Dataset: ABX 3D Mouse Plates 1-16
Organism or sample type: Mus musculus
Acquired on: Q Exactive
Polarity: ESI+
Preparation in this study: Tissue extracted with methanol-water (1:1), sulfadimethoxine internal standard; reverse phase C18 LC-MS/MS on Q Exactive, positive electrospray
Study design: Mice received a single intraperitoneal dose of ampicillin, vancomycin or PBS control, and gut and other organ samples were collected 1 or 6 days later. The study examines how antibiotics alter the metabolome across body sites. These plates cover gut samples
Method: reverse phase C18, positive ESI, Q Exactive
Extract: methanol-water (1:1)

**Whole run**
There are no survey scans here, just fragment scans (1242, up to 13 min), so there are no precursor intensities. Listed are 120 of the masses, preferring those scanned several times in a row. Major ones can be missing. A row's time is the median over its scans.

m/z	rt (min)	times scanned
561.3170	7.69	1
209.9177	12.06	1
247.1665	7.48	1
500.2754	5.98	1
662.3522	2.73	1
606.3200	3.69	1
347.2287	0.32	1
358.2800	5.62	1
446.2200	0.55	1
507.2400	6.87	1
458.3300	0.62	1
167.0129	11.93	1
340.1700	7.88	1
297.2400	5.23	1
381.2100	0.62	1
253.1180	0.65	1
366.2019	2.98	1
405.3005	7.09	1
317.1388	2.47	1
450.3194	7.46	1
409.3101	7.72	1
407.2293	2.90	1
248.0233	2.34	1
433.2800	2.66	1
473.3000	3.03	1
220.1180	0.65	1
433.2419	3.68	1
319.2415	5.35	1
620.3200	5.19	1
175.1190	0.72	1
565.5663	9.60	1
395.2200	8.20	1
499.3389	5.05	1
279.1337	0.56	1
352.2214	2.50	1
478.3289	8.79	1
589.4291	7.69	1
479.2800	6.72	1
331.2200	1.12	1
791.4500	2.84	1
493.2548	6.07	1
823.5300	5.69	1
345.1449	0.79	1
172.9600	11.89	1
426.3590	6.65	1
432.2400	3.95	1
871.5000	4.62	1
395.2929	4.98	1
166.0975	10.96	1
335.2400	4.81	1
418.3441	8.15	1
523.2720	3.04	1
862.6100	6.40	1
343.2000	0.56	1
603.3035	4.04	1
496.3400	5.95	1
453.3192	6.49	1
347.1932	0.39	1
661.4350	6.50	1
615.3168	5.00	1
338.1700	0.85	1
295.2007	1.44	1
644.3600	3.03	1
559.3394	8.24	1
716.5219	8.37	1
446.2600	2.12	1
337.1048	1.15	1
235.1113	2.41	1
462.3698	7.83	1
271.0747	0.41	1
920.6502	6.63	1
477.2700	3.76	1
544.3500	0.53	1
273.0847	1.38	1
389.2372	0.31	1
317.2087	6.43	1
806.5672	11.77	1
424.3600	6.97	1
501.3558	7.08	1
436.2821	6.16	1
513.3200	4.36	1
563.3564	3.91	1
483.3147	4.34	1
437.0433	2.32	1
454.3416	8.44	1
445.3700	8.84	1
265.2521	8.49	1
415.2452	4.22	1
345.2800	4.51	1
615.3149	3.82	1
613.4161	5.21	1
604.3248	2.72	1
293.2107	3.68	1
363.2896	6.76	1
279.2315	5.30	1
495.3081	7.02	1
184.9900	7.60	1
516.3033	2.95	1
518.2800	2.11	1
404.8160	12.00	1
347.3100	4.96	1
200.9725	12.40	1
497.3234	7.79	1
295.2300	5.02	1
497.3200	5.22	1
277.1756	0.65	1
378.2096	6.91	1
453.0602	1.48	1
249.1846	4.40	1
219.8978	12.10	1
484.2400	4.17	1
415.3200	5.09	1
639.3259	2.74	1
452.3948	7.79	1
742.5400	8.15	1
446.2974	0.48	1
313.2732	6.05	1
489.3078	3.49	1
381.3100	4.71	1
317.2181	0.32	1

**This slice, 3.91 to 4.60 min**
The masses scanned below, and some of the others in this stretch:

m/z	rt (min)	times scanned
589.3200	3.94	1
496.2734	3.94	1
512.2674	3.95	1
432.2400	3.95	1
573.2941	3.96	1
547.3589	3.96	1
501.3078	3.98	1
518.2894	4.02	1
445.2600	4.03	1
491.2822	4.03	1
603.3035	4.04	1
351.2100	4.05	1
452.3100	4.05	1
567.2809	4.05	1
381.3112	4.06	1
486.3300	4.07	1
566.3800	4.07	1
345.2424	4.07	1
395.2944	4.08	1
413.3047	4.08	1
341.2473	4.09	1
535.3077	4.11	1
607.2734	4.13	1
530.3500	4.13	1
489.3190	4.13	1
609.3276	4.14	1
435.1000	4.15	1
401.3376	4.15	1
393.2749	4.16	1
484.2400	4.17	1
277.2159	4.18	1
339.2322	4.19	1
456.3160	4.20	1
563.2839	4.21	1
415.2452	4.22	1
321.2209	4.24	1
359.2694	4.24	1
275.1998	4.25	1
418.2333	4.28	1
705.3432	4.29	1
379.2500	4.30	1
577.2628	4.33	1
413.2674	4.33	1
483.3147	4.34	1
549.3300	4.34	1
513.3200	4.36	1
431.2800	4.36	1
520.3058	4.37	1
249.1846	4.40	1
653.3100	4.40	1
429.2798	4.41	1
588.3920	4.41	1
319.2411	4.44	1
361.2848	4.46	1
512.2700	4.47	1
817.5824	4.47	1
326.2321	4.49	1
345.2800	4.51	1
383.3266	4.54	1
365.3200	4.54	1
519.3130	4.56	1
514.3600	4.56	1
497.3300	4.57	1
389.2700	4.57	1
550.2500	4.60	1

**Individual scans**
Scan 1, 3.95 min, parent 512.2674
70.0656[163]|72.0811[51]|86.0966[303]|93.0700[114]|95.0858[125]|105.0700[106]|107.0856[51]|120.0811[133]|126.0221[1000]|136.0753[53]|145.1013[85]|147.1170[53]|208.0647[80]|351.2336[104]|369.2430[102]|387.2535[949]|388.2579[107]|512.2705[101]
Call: Assigned ions: 387.2535 C24H35O4+, 126.0221 C2H8NO3S+, 120.0811 C8H10N+, 95.0858 C7H11+, 86.0966 C5H12N+, 70.0656 C4H8N+. Likely formula C26H41NO7S ([M+H]+, ion C26H42NO7S+).

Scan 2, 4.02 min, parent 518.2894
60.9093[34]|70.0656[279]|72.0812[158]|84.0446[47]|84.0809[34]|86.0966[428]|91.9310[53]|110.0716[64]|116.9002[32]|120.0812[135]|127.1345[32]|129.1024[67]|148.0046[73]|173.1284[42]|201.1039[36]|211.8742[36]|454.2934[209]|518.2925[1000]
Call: Ion formula probably C27H45NNaO5S+.
Possible structures for C27H45NO5S [M+Na]+ (probability): CC(CCC(=O)NCCS(=O)(=O)O)C1CCC2C3CCC4CC(C=O)CCC4(C)C3CCC12C (in silico): 0.17; something else: 0.83

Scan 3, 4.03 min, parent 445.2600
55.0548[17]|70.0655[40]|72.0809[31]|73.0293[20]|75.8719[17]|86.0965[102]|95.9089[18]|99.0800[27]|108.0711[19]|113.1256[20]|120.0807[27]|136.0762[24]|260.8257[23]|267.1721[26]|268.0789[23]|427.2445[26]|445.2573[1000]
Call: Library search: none. Tentative formulas, best first: C27H33N4O2+ 0.12. Small ions: 136.0762 C8H10NO+, 120.0807 C8H10N+, 86.0965 C5H12N+, 72.0809 C4H10N+, 70.0655 C4H8N+.

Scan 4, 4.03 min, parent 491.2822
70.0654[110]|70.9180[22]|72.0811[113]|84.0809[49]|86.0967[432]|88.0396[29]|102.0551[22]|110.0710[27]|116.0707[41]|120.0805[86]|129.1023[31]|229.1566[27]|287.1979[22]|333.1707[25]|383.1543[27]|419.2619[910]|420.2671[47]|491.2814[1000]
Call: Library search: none. No confident formula. Small ions: 120.0805 C8H10N+, 86.0967 C5H12N+, 84.0809 C5H10N+, 72.0811 C4H10N+, 70.0654 C4H8N+.

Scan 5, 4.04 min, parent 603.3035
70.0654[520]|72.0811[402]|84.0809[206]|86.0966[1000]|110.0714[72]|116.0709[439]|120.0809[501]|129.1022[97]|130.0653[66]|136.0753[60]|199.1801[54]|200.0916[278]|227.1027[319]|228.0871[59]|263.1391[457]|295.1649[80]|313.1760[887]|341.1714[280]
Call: Likely formula C30H42N4O9 ([M+H]+, ion C30H43N4O9+). A better scan would help confirm this.

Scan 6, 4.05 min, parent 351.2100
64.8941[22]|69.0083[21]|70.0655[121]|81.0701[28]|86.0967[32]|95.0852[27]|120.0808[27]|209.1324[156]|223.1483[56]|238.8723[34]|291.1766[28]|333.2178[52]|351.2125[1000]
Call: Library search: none. Tentative formulas, best first: C19H31N2O2S+ 0.73. The first would be C19H30N2O2S as [M+H]+. Small ions: 120.0808 C8H10N+, 95.0852 C7H11+, 86.0967 C5H12N+, 81.0701 C6H9+, 70.0655 C4H8N+.

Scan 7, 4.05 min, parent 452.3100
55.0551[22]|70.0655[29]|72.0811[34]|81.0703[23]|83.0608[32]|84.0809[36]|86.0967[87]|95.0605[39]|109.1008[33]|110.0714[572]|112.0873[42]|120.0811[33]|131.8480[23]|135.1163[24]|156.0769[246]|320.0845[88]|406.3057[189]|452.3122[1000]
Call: Ion formula probably C24H42N3O5+.
Possible structures for C24H41N3O5 [M+H]+ (probability): O=C(O)CCCCCCCCCCCCCCCCC(=O)NC(Cc1cnc[nH]1)C(=O)O (in silico): 0.21; something else: 0.79

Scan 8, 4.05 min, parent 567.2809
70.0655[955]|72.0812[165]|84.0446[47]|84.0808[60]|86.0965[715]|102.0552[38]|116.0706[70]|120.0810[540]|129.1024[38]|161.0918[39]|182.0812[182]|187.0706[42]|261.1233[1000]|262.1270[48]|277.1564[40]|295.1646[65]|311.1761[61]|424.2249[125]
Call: Comes out with scan 5, and the two masses fit one molecule, C30H42N4O9, as [M+H]+ there and [M+H-2H2O]+ here. So this ion is probably C30H39N4O7+.

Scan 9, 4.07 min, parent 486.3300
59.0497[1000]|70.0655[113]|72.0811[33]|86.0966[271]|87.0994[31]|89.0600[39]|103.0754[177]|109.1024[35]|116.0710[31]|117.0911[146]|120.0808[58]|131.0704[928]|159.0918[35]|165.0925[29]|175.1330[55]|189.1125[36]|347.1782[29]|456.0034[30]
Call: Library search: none. No confident formula. Small ions: 131.0704 C6H11O3+, 117.0911 C6H13O2+, 103.0754 C5H11O2+, 86.0966 C5H12N+, 59.0497 C3H7O+.

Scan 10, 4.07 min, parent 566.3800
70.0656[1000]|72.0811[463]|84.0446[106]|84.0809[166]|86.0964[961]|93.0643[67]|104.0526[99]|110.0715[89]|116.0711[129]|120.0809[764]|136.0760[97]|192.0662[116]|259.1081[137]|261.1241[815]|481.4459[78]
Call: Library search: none. Tentative formulas, best first: C30H52N3O7+ 0.81. The first would be C30H51N3O7 as [M+H]+. Under C30H52N3O7+: fragments: 261.1241 C14H17N2O3+, 86.0964 C5H12N+, 70.0656 C4H8N+.

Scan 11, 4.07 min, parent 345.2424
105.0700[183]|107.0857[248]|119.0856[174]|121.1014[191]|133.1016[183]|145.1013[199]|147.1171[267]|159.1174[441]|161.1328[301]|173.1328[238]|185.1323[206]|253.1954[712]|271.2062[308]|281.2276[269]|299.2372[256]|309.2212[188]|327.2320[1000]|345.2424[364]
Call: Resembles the [M+H-H2O]+ spectrum of a known compound (CC1(C(=O)O)CCCC2(C)C1CCC13CC(CCC21)C1(CO)OC31, m/z 317.2111); the precursor differs by +C2H4. That gives C22H33O3+. The link is tentative.

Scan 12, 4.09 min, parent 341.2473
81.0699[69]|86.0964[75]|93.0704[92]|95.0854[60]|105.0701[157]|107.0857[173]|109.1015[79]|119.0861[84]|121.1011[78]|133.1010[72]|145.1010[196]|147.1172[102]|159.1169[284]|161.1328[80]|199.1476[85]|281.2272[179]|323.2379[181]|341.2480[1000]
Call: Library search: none. No confident formula. Precursor loses H2O to 323.2379, C2H4O2 to 281.2272. Small ions: 159.1169 C12H15+, 147.1172 C11H15+, 145.1010 C11H13+, 107.0857 C8H11+, 105.0701 C8H9+.

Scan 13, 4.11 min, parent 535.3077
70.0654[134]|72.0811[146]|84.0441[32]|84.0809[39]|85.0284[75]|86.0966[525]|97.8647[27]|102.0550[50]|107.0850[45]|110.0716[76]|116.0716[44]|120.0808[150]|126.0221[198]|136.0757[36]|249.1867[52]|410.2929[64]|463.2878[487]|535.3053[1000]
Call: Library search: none. No confident formula. Small ions: 120.0808 C8H10N+, 86.0966 C5H12N+, 85.0284 C4H5O2+, 72.0811 C4H10N+, 70.0654 C4H8N+.

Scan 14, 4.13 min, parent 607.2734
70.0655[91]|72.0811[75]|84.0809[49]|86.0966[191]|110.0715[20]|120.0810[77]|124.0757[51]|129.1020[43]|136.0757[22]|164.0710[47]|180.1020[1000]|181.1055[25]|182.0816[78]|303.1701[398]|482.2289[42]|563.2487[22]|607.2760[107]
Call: Ion formula probably C30H40N4NaO8+. Another ion of the same compound would help confirm this.

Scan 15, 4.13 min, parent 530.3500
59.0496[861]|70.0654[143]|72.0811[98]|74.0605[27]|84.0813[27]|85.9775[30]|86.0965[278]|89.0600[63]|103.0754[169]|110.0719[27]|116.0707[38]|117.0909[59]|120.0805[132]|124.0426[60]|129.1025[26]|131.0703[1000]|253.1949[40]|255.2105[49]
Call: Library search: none. Tentative formulas, best first: C28H52NO6S+ 0.38. Small ions: 131.0703 C6H11O3+, 103.0754 C5H11O2+, 86.0965 C5H12N+, 70.0654 C4H8N+, 59.0496 C3H7O+.

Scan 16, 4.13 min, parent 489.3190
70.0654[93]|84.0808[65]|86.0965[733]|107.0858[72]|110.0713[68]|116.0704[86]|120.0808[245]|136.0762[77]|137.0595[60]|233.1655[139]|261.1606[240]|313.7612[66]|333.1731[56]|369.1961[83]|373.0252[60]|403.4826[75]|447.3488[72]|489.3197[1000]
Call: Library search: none. No confident formula. Small ions: 136.0762 C8H10NO+, 120.0808 C8H10N+, 116.0704 C5H10NO2+, 86.0965 C5H12N+, 70.0654 C4H8N+.

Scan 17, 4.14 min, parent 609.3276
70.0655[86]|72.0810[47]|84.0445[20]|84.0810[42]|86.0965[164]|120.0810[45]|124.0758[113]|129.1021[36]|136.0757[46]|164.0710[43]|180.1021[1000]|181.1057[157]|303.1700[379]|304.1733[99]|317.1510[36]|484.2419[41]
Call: Peaks explained: 303.1700 C17H23N2O3+, 180.1021 C10H14NO2+. Ion formula probably C33H45N4O7+.

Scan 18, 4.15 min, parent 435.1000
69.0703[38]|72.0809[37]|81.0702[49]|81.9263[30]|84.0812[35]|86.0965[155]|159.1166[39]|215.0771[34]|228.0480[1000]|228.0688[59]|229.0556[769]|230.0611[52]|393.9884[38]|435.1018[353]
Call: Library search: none. Tentative formulas, best first: C23H19N2O5S+ 0.12; C21H20N2NaO5S+ 0.11. Small ions: 86.0965 C5H12N+.

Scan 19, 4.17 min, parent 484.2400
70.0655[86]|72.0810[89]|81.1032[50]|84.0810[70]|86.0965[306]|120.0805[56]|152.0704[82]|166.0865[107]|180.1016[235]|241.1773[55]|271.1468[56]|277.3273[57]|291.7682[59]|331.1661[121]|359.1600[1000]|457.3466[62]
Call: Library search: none. No confident formula. Small ions: 120.0805 C8H10N+, 86.0965 C5H12N+, 84.0810 C5H10N+, 72.0810 C4H10N+, 70.0655 C4H8N+.

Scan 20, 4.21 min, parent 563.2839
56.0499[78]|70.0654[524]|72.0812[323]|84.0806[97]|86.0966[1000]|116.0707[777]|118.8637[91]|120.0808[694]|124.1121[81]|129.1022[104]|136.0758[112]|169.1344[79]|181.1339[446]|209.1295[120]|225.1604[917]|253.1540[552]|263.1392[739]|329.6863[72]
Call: Ion formula probably C29H40N4NaO6+. Another ion of the same compound would help confirm this.

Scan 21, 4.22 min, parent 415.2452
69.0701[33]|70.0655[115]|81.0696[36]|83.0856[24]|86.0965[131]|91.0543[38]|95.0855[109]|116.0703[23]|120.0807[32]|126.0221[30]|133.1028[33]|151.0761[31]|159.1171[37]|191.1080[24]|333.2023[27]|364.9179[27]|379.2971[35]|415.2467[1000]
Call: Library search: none. Tentative formulas, best first: C21H39N2O2S2+ 0.12. Small ions: 159.1171 C12H15+, 95.0855 C7H11+, 91.0543 C7H7+, 86.0965 C5H12N+, 70.0655 C4H8N+.

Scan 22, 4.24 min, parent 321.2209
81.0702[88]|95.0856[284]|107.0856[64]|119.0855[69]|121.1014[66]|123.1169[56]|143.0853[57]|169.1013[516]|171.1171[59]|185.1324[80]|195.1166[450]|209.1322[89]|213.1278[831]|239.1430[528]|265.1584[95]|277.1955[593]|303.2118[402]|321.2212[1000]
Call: Ion formula probably C23H29O+.

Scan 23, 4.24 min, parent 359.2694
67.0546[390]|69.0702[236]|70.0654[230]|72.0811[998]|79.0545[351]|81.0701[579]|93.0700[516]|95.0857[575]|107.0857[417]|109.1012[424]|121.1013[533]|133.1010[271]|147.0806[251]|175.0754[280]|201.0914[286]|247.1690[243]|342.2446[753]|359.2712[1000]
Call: Assigned ions: 342.2446 C22H32NO2+, 95.0857 C7H11+, 81.0701 C6H9+, 72.0811 C4H10N+. Ion formula probably C22H35N2O2+.

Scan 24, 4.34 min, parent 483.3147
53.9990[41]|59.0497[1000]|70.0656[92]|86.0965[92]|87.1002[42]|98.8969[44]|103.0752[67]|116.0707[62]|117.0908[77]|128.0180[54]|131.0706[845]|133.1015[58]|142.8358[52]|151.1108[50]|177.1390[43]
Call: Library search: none. No confident formula. Small ions: 131.0706 C6H11O3+, 116.0707 C5H10NO2+, 86.0965 C5H12N+, 70.0656 C4H8N+, 59.0497 C3H7O+.

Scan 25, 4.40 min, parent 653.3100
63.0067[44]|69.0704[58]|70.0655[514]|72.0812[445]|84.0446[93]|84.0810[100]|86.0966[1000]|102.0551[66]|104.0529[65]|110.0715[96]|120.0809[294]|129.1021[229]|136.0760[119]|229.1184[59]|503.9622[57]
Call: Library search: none. No confident formula. Small ions: 136.0760 C8H10NO+, 120.0809 C8H10N+, 86.0966 C5H12N+, 72.0812 C4H10N+, 70.0655 C4H8N+.

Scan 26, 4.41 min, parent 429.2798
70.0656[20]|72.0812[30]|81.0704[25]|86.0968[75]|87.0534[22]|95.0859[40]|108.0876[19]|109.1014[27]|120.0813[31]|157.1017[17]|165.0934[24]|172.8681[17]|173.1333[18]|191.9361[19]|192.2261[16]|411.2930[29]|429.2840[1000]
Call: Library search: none. No confident formula. Small ions: 120.0813 C8H10N+, 109.1014 C8H13+, 95.0859 C7H11+, 86.0968 C5H12N+, 72.0812 C4H10N+.

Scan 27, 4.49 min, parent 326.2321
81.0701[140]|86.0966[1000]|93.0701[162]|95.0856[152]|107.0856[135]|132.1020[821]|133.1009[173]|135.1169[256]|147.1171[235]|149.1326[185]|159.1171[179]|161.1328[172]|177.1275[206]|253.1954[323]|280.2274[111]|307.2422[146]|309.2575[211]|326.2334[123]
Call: The ion is C18H32NO4+.
Possible structures for C18H31NO4 [M+H]+ (probability): N-<9,10-dihydrojasmonoyl>-(S)-isoleucine, CCCCCC1C(=O)CCC1CC(=O)NC(C(=O)O)C(C)CC: 0.21; something else: 0.79

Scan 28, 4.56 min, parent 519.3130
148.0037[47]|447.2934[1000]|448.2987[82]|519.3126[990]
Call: [M+Na]+ of C24H48O10; best candidate, uncertain: CCCCCCCOCCOCCOCCOCCOCCOCCOCCOCCC(=O)O. A better scan would help confirm this.
Possible structures for C24H48O10 [M+Na]+ (probability): CCCCCCCOCCOCCOCCOCCOCCOCCOCCOCCC(=O)O: 0.58; something else: 0.42

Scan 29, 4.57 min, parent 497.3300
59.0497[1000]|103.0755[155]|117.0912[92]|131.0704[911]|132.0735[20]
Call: Comes out with scan 28, and together they fit one molecule, C24H48O10, as [M+Na]+ there and [M+H]+ here. That would make the ion C24H49O10+.

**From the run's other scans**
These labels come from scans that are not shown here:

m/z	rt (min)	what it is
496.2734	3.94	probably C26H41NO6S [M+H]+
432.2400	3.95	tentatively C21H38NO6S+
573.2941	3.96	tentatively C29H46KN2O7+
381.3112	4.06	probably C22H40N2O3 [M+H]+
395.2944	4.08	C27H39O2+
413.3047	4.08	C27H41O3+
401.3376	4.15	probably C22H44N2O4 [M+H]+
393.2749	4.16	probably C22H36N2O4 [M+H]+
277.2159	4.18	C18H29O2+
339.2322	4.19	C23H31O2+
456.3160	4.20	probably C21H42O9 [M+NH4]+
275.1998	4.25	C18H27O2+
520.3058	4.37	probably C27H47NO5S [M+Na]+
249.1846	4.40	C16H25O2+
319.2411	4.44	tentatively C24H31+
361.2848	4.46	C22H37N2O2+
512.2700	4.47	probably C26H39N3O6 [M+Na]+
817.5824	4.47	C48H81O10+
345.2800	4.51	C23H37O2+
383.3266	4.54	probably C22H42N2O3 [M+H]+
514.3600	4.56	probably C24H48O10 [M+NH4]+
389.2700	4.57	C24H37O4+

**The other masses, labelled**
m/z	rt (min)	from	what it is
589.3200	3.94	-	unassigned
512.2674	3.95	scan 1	probably C26H41NO7S [M+H]+
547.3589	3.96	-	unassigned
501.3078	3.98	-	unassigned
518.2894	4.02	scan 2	tentatively C27H45NNaO5S+
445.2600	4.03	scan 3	unassigned
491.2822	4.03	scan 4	unassigned
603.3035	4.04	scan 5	probably C30H42N4O9 [M+H]+
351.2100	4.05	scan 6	unassigned
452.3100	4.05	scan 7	tentatively C24H42N3O5+
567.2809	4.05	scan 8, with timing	probably [M+H-2H2O]+ of the molecule that gives 603.3035 (C30H42N4O9)
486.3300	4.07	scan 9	unassigned
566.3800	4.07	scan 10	unassigned
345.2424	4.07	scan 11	C22H33O3+
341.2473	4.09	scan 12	unassigned
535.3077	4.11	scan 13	unassigned
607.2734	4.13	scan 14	tentatively C30H40N4NaO8+
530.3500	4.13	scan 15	unassigned
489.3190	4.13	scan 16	unassigned
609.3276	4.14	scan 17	tentatively C33H45N4O7+
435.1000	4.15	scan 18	unassigned
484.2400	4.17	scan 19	unassigned
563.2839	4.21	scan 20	tentatively C29H40N4NaO6+
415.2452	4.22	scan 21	unassigned
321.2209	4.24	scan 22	tentatively C23H29O+
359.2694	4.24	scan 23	tentatively C22H35N2O2+
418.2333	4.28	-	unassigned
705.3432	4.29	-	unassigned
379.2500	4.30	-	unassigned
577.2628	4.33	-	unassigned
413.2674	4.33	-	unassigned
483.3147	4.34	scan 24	unassigned
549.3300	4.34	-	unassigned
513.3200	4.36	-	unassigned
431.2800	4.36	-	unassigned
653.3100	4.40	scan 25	unassigned
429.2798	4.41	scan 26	unassigned
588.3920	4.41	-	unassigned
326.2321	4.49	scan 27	C18H32NO4+
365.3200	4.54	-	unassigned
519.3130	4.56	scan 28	tentatively CCCCCCCOCCOCCOCCOCCOCCOCCOCCOCCC(=O)O, C24H48O10 [M+Na]+, usually a lab contaminant
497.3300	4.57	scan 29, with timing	probably [M+H]+ of the molecule that gives 519.3130 (tentatively CCCCCCCOCCOCCOCCOCCOCCOCCOCCOCCC(=O)O), usually a lab contaminant
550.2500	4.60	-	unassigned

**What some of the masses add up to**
- At 4.04 min, 2 masses probably come from one molecule, C30H42N4O9: 603.3035 [M+H]+ and 567.2809 [M+H-2H2O]+.
- At 4.56 min, 2 masses probably come from one molecule, tentatively CCCCCCCOCCOCCOCCOCCOCCOCCOCCOCCC(=O)O (C24H48O10), usually a lab contaminant: 519.3130 [M+Na]+ and 497.3300 [M+H]+.